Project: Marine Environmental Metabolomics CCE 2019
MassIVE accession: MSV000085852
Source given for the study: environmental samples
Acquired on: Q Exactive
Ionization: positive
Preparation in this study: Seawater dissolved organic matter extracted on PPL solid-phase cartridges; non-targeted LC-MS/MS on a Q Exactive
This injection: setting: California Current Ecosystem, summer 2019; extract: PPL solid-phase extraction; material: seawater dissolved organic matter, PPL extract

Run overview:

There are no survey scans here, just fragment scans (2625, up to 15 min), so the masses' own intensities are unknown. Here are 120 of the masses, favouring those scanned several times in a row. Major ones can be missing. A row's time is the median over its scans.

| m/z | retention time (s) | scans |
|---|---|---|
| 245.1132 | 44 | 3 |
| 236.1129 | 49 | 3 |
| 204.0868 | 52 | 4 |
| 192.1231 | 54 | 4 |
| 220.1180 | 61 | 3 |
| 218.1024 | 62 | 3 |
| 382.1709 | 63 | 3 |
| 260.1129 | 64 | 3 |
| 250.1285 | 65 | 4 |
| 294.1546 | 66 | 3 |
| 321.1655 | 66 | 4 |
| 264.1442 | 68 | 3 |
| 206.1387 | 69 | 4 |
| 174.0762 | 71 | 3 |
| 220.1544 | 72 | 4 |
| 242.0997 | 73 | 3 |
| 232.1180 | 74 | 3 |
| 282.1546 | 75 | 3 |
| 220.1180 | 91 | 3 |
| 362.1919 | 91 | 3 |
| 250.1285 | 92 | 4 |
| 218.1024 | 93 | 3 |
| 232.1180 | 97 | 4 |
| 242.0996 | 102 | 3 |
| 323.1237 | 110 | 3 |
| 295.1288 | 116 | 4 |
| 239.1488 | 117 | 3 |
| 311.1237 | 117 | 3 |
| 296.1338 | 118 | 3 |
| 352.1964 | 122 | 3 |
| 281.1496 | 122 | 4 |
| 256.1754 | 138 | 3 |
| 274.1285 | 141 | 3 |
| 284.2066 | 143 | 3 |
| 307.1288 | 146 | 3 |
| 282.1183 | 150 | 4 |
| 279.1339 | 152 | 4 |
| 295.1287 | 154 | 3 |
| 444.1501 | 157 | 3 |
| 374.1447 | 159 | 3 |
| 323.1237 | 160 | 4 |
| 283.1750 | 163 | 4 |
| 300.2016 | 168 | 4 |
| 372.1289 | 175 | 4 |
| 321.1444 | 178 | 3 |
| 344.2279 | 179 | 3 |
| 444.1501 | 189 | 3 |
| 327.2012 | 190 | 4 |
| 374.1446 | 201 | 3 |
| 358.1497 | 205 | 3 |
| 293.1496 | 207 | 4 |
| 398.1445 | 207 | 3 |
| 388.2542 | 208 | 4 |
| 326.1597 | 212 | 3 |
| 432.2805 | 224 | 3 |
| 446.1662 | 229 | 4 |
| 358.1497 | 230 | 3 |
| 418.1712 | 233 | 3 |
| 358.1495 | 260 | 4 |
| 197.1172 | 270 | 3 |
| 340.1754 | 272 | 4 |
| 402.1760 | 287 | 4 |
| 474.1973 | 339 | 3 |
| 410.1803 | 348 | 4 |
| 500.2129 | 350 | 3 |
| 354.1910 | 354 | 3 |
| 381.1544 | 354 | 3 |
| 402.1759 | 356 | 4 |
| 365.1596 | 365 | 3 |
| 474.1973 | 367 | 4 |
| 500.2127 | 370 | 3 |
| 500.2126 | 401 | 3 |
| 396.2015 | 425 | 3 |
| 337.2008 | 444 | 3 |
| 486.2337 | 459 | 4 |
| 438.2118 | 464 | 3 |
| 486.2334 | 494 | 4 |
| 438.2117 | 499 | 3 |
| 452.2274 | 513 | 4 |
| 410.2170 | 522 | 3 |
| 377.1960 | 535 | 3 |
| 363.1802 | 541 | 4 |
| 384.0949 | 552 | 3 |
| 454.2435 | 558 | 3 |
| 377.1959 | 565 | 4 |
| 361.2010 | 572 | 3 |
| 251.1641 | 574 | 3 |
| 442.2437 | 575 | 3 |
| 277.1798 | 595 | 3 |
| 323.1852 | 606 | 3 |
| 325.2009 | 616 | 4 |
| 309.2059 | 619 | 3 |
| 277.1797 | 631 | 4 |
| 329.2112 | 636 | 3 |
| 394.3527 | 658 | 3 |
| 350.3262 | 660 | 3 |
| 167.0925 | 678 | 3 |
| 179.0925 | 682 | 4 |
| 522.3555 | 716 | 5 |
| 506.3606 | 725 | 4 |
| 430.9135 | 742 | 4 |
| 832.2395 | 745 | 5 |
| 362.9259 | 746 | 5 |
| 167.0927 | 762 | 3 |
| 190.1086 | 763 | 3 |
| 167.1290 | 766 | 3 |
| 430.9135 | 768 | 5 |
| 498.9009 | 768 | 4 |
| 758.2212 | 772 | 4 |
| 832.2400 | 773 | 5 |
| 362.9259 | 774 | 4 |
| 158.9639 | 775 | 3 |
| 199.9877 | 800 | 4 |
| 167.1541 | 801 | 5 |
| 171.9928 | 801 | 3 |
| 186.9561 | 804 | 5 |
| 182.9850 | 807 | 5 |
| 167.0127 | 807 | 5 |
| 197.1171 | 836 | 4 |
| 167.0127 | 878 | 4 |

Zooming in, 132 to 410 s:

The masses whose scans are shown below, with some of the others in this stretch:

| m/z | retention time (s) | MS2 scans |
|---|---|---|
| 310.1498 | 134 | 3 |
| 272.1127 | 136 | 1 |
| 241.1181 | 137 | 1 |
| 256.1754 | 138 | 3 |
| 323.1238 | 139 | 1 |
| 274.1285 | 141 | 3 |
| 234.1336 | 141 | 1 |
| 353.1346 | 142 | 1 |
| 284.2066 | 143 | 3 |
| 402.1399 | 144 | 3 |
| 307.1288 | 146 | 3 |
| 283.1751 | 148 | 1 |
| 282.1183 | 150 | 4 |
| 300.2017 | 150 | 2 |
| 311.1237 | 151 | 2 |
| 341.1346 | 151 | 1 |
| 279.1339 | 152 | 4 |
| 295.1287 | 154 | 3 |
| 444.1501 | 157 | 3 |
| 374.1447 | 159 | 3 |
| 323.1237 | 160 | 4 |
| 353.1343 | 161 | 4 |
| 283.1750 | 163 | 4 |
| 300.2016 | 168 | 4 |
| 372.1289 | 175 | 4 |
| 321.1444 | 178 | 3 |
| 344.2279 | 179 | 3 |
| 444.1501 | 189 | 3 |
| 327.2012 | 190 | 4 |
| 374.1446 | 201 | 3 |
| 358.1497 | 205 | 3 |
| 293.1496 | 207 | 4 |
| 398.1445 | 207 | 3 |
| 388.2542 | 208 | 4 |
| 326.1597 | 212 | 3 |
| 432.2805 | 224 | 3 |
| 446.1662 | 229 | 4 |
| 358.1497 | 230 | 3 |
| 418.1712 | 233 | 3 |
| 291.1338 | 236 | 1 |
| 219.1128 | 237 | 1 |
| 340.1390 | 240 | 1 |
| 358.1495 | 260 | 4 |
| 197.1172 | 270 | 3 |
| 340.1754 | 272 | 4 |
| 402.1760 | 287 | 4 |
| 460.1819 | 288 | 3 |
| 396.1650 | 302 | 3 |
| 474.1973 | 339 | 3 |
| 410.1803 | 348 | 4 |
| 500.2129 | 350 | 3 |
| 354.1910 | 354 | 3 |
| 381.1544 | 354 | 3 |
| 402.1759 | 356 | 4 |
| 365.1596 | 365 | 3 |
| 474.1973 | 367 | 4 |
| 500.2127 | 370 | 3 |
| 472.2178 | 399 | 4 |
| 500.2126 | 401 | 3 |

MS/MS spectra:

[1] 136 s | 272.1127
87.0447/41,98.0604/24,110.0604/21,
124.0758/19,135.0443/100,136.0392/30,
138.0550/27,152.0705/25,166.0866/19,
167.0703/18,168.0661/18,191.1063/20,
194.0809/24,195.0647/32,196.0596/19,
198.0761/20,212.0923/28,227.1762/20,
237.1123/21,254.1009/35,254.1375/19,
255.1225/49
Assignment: The ion is C12H18NO6+. Confidence 1.00.
Assigned peaks:
212.0923 C10H14NO4+ (loss of C2H4O2)
198.0761 C9H12NO4+ (loss of C3H6O2)
194.0809 C10H12NO3+ (loss of C2H6O3)
168.0661 C8H10NO3+
167.0703 C9H11O3+
166.0866 C9H12NO2+
152.0705 C8H10NO2+
138.0550 C7H8NO2+
136.0392 C7H6NO2+
135.0443 C8H7O2+
124.0758 C7H10NO+
110.0604 C6H8NO+
98.0604 C5H8NO+
87.0447 C4H7O2+

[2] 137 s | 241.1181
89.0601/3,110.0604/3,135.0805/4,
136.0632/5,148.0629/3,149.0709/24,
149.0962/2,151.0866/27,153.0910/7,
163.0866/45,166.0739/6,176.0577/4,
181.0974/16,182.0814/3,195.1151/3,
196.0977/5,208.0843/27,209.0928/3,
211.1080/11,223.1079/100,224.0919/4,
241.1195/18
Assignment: Likely formula C11H16N2O4 ([M+H]+, ion C11H17N2O4+). Confidence 0.97. Class: Benzene and substituted derivatives.
Assigned peaks:
241.1195 C11H17N2O4+ precursor
223.1079 C11H15N2O3+ (loss of H2O)
211.1080 C10H15N2O3+ (loss of CH2O)
208.0843 C10H12N2O3+•
196.0977 C10H14NO3+ (loss of CH3NO)
181.0974 C9H13N2O2+ (loss of C2H4O2)
163.0866 C9H11N2O+ (loss of C2H6O3)
151.0866 C8H11N2O+ (loss of C3H6O3)
149.0709 C8H9N2O+ (loss of C3H8O3)
135.0805 C9H11O+

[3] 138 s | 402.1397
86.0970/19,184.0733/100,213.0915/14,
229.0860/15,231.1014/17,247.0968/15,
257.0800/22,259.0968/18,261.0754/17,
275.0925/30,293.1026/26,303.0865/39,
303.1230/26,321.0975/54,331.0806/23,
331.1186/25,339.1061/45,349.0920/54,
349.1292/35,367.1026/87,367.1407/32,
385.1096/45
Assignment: Losses from the precursor: H2O + NH3 to 367.1026. Small ions: 86.0970 C5H12N+. Formula: undetermined. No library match.

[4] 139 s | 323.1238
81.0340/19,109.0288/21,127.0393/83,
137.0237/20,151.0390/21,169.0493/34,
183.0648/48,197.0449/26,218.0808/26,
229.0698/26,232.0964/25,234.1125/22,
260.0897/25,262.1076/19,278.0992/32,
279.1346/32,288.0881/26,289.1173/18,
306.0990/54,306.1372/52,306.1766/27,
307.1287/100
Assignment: Ion formula probably C15H19N2O6+. Confidence 0.77.
Assigned peaks:
306.0990 C15H16NO6+ (loss of NH3)
288.0881 C15H14NO5+ (loss of H2O + NH3)
279.1346 C14H19N2O4+ (loss of CO2)
262.1076 C14H16NO4+ (loss of CH3NO2)
234.1125 C13H16NO3+ (loss of C2H3NO3)
218.0808 C12H12NO3+
197.0449 C9H9O5+
183.0648 C9H11O4+
169.0493 C8H9O4+
151.0390 C8H7O3+
137.0237 C7H5O3+
127.0393 C6H7O3+
109.0288 C6H5O2+
81.0340 C5H5O+

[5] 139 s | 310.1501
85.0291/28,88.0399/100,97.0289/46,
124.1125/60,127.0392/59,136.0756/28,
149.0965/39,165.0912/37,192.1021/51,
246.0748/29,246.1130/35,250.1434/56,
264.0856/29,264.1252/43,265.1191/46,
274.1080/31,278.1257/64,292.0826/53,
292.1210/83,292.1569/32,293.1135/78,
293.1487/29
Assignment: Ion formula probably C12H24NO8+. A better scan would help confirm this. Confidence 0.68.
Assigned peaks:
246.0748 C10H14O7+•
192.1021 C11H14NO2+
165.0912 C10H13O2+
149.0965 C10H13O+
127.0392 C6H7O3+
97.0289 C5H5O2+
85.0291 C4H5O2+

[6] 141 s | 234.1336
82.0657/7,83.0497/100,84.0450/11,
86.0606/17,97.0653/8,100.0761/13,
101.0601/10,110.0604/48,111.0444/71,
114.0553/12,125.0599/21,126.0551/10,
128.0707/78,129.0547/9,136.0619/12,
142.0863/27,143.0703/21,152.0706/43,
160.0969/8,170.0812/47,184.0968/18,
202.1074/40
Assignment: [M+H]+ of C10H19NO5; a weak lead is N-(4-hydroxy-2,5-dimethoxy-6-methyloxan-3-yl)acetamide, COC1OC(C)C(OC)C(O)C1NC(C)=O or something close to it. Confidence 0.50. Class: Organooxygen compounds.
Assigned peaks:
202.1074 C9H16NO4+ (loss of CH4O)
184.0968 C9H14NO3+
170.0812 C8H12NO3+
160.0969 C7H14NO3+ (loss of C3H6O2)
152.0706 C8H10NO2+
143.0703 C7H11O3+ (loss of C3H9NO2)
142.0863 C7H12NO2+ (loss of C3H8O3)
129.0547 C6H9O3+
128.0707 C6H10NO2+
126.0551 C6H8NO2+
125.0599 C7H9O2+
114.0553 C5H8NO2+
111.0444 C6H7O2+
110.0604 C6H8NO+
101.0601 C5H9O2+
100.0761 C5H10NO+
97.0653 C6H9O+
86.0606 C4H8NO+
84.0450 C4H6NO+
83.0497 C5H7O+
82.0657 C5H8N+

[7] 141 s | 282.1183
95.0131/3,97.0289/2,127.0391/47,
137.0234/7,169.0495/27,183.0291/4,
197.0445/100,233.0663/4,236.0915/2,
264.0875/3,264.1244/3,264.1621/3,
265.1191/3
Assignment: Likely formula C10H16O8 ([M+NH4]+, ion C10H20NO8+). Confidence 0.88.
Assigned peaks:
197.0445 C9H9O5+
169.0495 C8H9O4+
137.0234 C7H5O3+
127.0391 C6H7O3+

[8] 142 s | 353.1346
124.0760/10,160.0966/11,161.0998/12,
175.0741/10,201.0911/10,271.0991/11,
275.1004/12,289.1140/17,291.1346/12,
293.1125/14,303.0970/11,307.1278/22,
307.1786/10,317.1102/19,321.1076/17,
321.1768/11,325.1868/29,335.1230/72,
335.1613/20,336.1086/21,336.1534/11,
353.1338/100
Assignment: Ion formula probably C16H21N2O7+.

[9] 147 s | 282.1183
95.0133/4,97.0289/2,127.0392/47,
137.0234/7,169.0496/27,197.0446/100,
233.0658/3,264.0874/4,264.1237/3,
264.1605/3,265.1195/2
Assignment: Likely formula C10H16O8 ([M+NH4]+, ion C10H20NO8+). Confidence 0.89.
Assigned peaks:
197.0446 C9H9O5+
169.0496 C8H9O4+
137.0234 C7H5O3+
127.0392 C6H7O3+

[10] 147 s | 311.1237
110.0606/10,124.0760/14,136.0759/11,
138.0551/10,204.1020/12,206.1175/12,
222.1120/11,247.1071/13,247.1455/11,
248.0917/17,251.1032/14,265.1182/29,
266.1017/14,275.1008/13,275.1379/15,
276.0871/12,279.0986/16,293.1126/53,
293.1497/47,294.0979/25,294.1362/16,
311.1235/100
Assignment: The ion is C14H19N2O6+. Confidence 1.00.
Assigned peaks:
311.1235 C14H19N2O6+ precursor
294.0979 C14H16NO6+ (loss of NH3)
279.0986 C13H15N2O5+ (loss of CH4O)
276.0871 C14H14NO5+ (loss of H2O + NH3)
265.1182 C13H17N2O4+ (loss of CH2O2)
251.1032 C12H15N2O4+ (loss of C2H4O2)
248.0917 C13H14NO4+ (loss of CH5NO2)
206.1175 C12H16NO2+
204.1020 C12H14NO2+
138.0551 C7H8NO2+
136.0759 C8H10NO+
124.0760 C7H10NO+
110.0606 C6H8NO+

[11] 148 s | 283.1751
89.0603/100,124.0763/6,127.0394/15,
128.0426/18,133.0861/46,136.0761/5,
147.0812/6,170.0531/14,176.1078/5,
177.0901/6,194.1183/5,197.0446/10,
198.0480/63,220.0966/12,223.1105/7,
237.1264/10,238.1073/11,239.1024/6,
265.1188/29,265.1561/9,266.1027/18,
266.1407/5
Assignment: Small ions: 136.0761 C8H10NO+, 133.0861 C6H13O3+, 124.0763 C7H10NO+, 89.0603 C4H9O2+. Formula: undetermined. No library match.

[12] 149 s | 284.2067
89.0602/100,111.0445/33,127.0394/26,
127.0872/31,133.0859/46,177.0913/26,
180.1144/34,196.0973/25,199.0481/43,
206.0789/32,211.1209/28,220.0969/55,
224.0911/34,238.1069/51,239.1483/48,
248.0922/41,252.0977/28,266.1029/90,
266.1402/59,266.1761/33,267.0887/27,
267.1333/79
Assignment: The ion is C12H30NO6+. A better scan would help confirm this.

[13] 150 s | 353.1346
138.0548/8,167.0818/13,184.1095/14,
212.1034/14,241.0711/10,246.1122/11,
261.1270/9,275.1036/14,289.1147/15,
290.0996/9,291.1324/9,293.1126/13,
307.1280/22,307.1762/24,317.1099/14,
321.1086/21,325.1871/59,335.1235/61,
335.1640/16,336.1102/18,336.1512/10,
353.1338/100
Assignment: Ion formula probably C16H21N2O7+.

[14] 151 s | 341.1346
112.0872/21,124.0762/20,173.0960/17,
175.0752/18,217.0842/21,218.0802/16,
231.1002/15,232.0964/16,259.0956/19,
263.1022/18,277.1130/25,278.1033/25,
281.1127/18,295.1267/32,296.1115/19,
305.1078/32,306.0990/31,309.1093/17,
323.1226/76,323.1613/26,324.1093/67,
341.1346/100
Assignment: The ion is C15H21N2O7+. This ion alone may not settle the call. Confidence 0.95.
Assigned peaks:
341.1346 C15H21N2O7+ precursor
324.1093 C15H18NO7+ (loss of NH3)
309.1093 C14H17N2O6+ (loss of CH4O)
306.0990 C15H16NO6+ (loss of H2O + NH3)
278.1033 C14H16NO5+ (loss of CH5NO2)
175.0752 C11H11O2+
173.0960 C12H13O+
124.0762 C7H10NO+

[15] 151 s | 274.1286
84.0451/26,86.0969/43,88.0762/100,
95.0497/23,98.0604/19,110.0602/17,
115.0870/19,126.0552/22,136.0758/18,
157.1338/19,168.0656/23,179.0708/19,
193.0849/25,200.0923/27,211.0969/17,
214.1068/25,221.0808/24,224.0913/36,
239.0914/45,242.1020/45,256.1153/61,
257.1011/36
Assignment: Ion formula probably C12H20NO6+. Confidence 0.90.
Assigned peaks:
242.1020 C11H16NO5+ (loss of CH4O)
239.0914 C12H15O5+ (loss of H2O + NH3)
221.0808 C12H13O4+ (loss of 2 H2O + NH3)
211.0969 C11H15O4+ (loss of CH5NO2)
200.0923 C9H14NO4+ (loss of C3H6O2)
179.0708 C10H11O3+
168.0656 C8H10NO3+
136.0758 C8H10NO+
126.0552 C6H8NO2+
110.0602 C6H8NO+
98.0604 C5H8NO+
95.0497 C6H7O+
88.0762 C4H10NO+
86.0969 C5H12N+
84.0451 C4H6NO+

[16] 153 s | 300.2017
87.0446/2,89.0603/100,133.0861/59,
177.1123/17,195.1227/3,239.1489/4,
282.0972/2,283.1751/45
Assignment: C12H26O7, seen as [M+NH4]+; assigned to Hexaethylene glycol, OCCOCCOCCOCCOCCOCCO. Confidence 0.95. Class: Organooxygen compounds.
Assigned peaks:
283.1751 C12H27O7+ (loss of NH3)
133.0861 C6H13O3+
89.0603 C4H9O2+
Possible structures for C12H26O7 [M+NH4]+ (probability):
Hexaethylene glycol, OCCOCCOCCOCCOCCOCCO 0.95
something else 0.05

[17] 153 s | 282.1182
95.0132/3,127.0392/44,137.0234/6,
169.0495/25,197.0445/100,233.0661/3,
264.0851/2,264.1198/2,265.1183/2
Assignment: Likely formula C10H16O8 ([M+NH4]+, ion C10H20NO8+). Confidence 0.89.
Assigned peaks:
197.0445 C9H9O5+
169.0495 C8H9O4+
137.0234 C7H5O3+
127.0392 C6H7O3+

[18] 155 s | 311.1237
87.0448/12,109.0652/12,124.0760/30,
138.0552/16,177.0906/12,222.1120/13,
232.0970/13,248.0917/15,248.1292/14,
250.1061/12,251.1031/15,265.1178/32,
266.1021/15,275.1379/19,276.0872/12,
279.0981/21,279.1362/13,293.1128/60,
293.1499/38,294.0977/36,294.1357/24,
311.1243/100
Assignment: The ion is C14H19N2O6+. Confidence 1.00.
Assigned peaks:
311.1243 C14H19N2O6+ precursor
294.0977 C14H16NO6+ (loss of NH3)
279.0981 C13H15N2O5+ (loss of CH4O)
276.0872 C14H14NO5+ (loss of H2O + NH3)
266.1021 C13H16NO5+ (loss of CH3NO)
251.1031 C12H15N2O4+ (loss of C2H4O2)
248.0917 C13H14NO4+ (loss of CH5NO2)
232.0970 C13H14NO3+ (loss of CH5NO3)
177.0906 C11H13O2+
138.0552 C7H8NO2+
124.0760 C7H10NO+
109.0652 C7H9O+
87.0448 C4H7O2+

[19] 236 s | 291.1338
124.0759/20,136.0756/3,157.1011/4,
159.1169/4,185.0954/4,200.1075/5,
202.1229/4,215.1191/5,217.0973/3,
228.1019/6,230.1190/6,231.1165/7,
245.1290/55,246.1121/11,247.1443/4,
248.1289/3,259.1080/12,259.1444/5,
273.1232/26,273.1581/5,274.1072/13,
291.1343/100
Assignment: The ion is C15H19N2O4+. Confidence 1.00.
Assigned peaks:
291.1343 C15H19N2O4+ precursor
274.1072 C15H16NO4+ (loss of NH3)
273.1232 C15H17N2O3+ (loss of H2O)
259.1080 C14H15N2O3+ (loss of CH4O)
248.1289 C14H18NO3+ (loss of HNCO)
247.1443 C14H19N2O2+ (loss of CO2)
245.1290 C14H17N2O2+ (loss of CH2O2)
230.1190 C14H16NO2+ (loss of CH3NO2)
228.1019 C14H14NO2+ (loss of CH5NO2)
217.0973 C12H13N2O2+ (loss of C3H6O2)
215.1191 C13H15N2O+ (loss of C2H4O3)
202.1229 C13H16NO+ (loss of C2H3NO3)
200.1075 C13H14NO+ (loss of C2H5NO3)
159.1169 C12H15+
157.1011 C12H13+
136.0756 C8H10NO+
124.0759 C7H10NO+

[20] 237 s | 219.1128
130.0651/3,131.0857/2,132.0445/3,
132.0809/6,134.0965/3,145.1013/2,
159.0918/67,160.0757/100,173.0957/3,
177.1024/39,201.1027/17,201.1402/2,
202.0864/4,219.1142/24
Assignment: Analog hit: C5:0 Serotonin | CCCCC(=O)NCCc1c[nH]c2ccc(O)cc12 | [M+H]+ | delta -42.0470 | -C3H6. Ion C12H15N2O2+, neutral C12H14N2O2. The formula is firmer than the structure.
Assigned peaks:
219.1142 C12H15N2O2+ precursor
202.0864 C12H12NO2+ (loss of NH3)
201.1027 C12H13N2O+ (loss of H2O)
177.1024 C10H13N2O+ (loss of C2H2O)
160.0757 C10H10NO+ (loss of C2H5NO)
159.0918 C10H11N2+ (loss of C2H4O2)
132.0809 C9H10N+ (loss of C3H5NO2)
132.0445 C8H6NO+ (loss of C4H9NO)

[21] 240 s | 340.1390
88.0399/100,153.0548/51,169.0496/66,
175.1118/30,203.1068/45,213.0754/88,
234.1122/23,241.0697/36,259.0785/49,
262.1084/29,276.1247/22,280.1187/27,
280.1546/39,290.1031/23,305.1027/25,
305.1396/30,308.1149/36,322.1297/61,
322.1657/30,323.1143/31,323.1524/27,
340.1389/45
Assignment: The ion is C16H22NO7+. Confidence 0.99.
Assigned peaks:
340.1389 C16H22NO7+ precursor
323.1143 C16H19O7+ (loss of NH3)
322.1297 C16H20NO6+ (loss of H2O)
305.1027 C16H17O6+ (loss of H2O + NH3)
290.1031 C15H16NO5+
280.1187 C14H18NO5+ (loss of C2H4O2)
276.1247 C15H18NO4+ (loss of CH2O2 + H2O)
262.1084 C14H16NO4+ (loss of C2H6O3)
234.1122 C13H16NO3+
213.0754 C10H13O5+
203.1068 C13H15O2+
175.1118 C12H15O+
169.0496 C8H9O4+
153.0548 C8H9O3+
88.0399 C3H6NO2+

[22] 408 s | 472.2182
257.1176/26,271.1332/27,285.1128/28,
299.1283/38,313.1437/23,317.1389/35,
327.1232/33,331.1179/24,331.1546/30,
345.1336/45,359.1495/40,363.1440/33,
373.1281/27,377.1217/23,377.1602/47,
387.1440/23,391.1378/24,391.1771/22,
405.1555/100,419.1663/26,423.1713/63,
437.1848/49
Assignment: Likely formula C22H30O10 ([M+NH4]+, ion C22H34NO10+). Confidence 0.96.
Assigned peaks:
405.1555 C21H25O8+
391.1771 C21H27O7+
387.1440 C21H23O7+
377.1602 C20H25O7+
373.1281 C20H21O7+
363.1440 C19H23O7+
359.1495 C20H23O6+
345.1336 C19H21O6+
331.1546 C19H23O5+
327.1232 C19H19O5+
313.1437 C19H21O4+
257.1176 C16H17O3+

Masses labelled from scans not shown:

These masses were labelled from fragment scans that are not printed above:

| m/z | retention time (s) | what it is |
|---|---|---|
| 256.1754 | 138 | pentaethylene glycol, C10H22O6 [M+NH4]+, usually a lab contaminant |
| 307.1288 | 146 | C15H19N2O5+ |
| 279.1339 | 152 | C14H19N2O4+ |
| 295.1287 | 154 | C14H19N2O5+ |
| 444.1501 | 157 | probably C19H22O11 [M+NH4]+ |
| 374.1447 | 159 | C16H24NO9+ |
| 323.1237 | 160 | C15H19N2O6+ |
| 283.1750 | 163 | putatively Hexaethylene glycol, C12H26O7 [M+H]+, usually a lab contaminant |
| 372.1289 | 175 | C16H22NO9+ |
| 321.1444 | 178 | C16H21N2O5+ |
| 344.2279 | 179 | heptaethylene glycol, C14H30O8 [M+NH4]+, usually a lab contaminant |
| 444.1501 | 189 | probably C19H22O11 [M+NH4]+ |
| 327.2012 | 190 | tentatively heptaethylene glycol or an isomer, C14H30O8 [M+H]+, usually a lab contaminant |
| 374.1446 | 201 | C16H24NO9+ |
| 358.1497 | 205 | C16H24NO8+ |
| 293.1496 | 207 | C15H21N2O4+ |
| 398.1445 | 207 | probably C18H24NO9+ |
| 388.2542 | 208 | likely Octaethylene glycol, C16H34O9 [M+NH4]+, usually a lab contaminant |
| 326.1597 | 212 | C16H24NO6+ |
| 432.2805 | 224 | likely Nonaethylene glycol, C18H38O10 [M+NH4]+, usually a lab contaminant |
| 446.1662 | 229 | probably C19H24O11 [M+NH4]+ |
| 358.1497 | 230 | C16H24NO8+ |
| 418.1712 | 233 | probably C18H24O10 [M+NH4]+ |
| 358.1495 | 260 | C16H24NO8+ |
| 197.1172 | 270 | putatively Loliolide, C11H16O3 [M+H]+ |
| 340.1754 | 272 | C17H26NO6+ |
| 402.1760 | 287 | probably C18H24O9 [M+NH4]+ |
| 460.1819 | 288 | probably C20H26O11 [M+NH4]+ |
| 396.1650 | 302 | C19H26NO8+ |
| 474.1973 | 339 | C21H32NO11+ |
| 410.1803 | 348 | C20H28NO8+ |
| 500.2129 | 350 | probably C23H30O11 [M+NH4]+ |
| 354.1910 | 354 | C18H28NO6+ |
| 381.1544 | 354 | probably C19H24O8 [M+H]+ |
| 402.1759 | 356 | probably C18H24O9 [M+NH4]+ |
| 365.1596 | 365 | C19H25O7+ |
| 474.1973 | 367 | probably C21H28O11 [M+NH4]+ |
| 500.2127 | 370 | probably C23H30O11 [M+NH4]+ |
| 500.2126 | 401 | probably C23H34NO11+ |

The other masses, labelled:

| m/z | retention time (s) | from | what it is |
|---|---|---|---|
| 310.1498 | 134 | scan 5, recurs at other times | tentatively C12H24NO8+ (perhaps background, or a peak's tail) |
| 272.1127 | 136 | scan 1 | C12H18NO6+ |
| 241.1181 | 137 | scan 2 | probably C11H16N2O4 [M+H]+ |
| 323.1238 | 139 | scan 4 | tentatively C15H19N2O6+ |
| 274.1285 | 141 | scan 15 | tentatively C12H20NO6+ |
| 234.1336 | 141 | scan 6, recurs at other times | tentatively N-(4-hydroxy-2,5-dimethoxy-6-methyloxan-3-yl)acetamide or an isomer, C10H19NO5 [M+H]+ (perhaps background, or a peak's tail) |
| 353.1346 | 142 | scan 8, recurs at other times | tentatively C16H21N2O7+ (perhaps background, or a peak's tail) |
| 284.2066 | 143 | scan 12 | probably C12H30NO6+ |
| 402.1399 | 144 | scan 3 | unknown |
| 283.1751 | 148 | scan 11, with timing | probably [M+H]+ of the molecule that gives 300.2017 (Hexaethylene glycol), usually a lab contaminant |
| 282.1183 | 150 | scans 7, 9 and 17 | probably C10H16O8 [M+NH4]+ |
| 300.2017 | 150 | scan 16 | Hexaethylene glycol, C12H26O7 [M+NH4]+, usually a lab contaminant |
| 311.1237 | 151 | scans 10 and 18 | C14H19N2O6+ |
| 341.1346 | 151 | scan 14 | probably C15H21N2O7+ |
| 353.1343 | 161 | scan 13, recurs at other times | tentatively C16H21N2O7+ (perhaps background, or a peak's tail) |
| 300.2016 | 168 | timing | probably [M+NH4]+ of the molecule that gives 283.1750 (putatively Hexaethylene glycol), usually a lab contaminant |
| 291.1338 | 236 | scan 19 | C15H19N2O4+ |
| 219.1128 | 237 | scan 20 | probably C12H14N2O2 [M+H]+ |
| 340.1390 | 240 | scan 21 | C16H22NO7+ |
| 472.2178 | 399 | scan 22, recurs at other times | probably C22H30O10 [M+NH4]+ (perhaps background, or a peak's tail) |

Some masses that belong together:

- At 150 s, 2 masses probably come from one molecule, Hexaethylene glycol (C12H26O7), usually a lab contaminant: 300.2017 [M+NH4]+ and 283.1751 [M+H]+.
- At 163 s, 2 masses probably come from one molecule, putatively Hexaethylene glycol (C12H26O7), usually a lab contaminant: 283.1750 [M+H]+ and 300.2016 [M+NH4]+.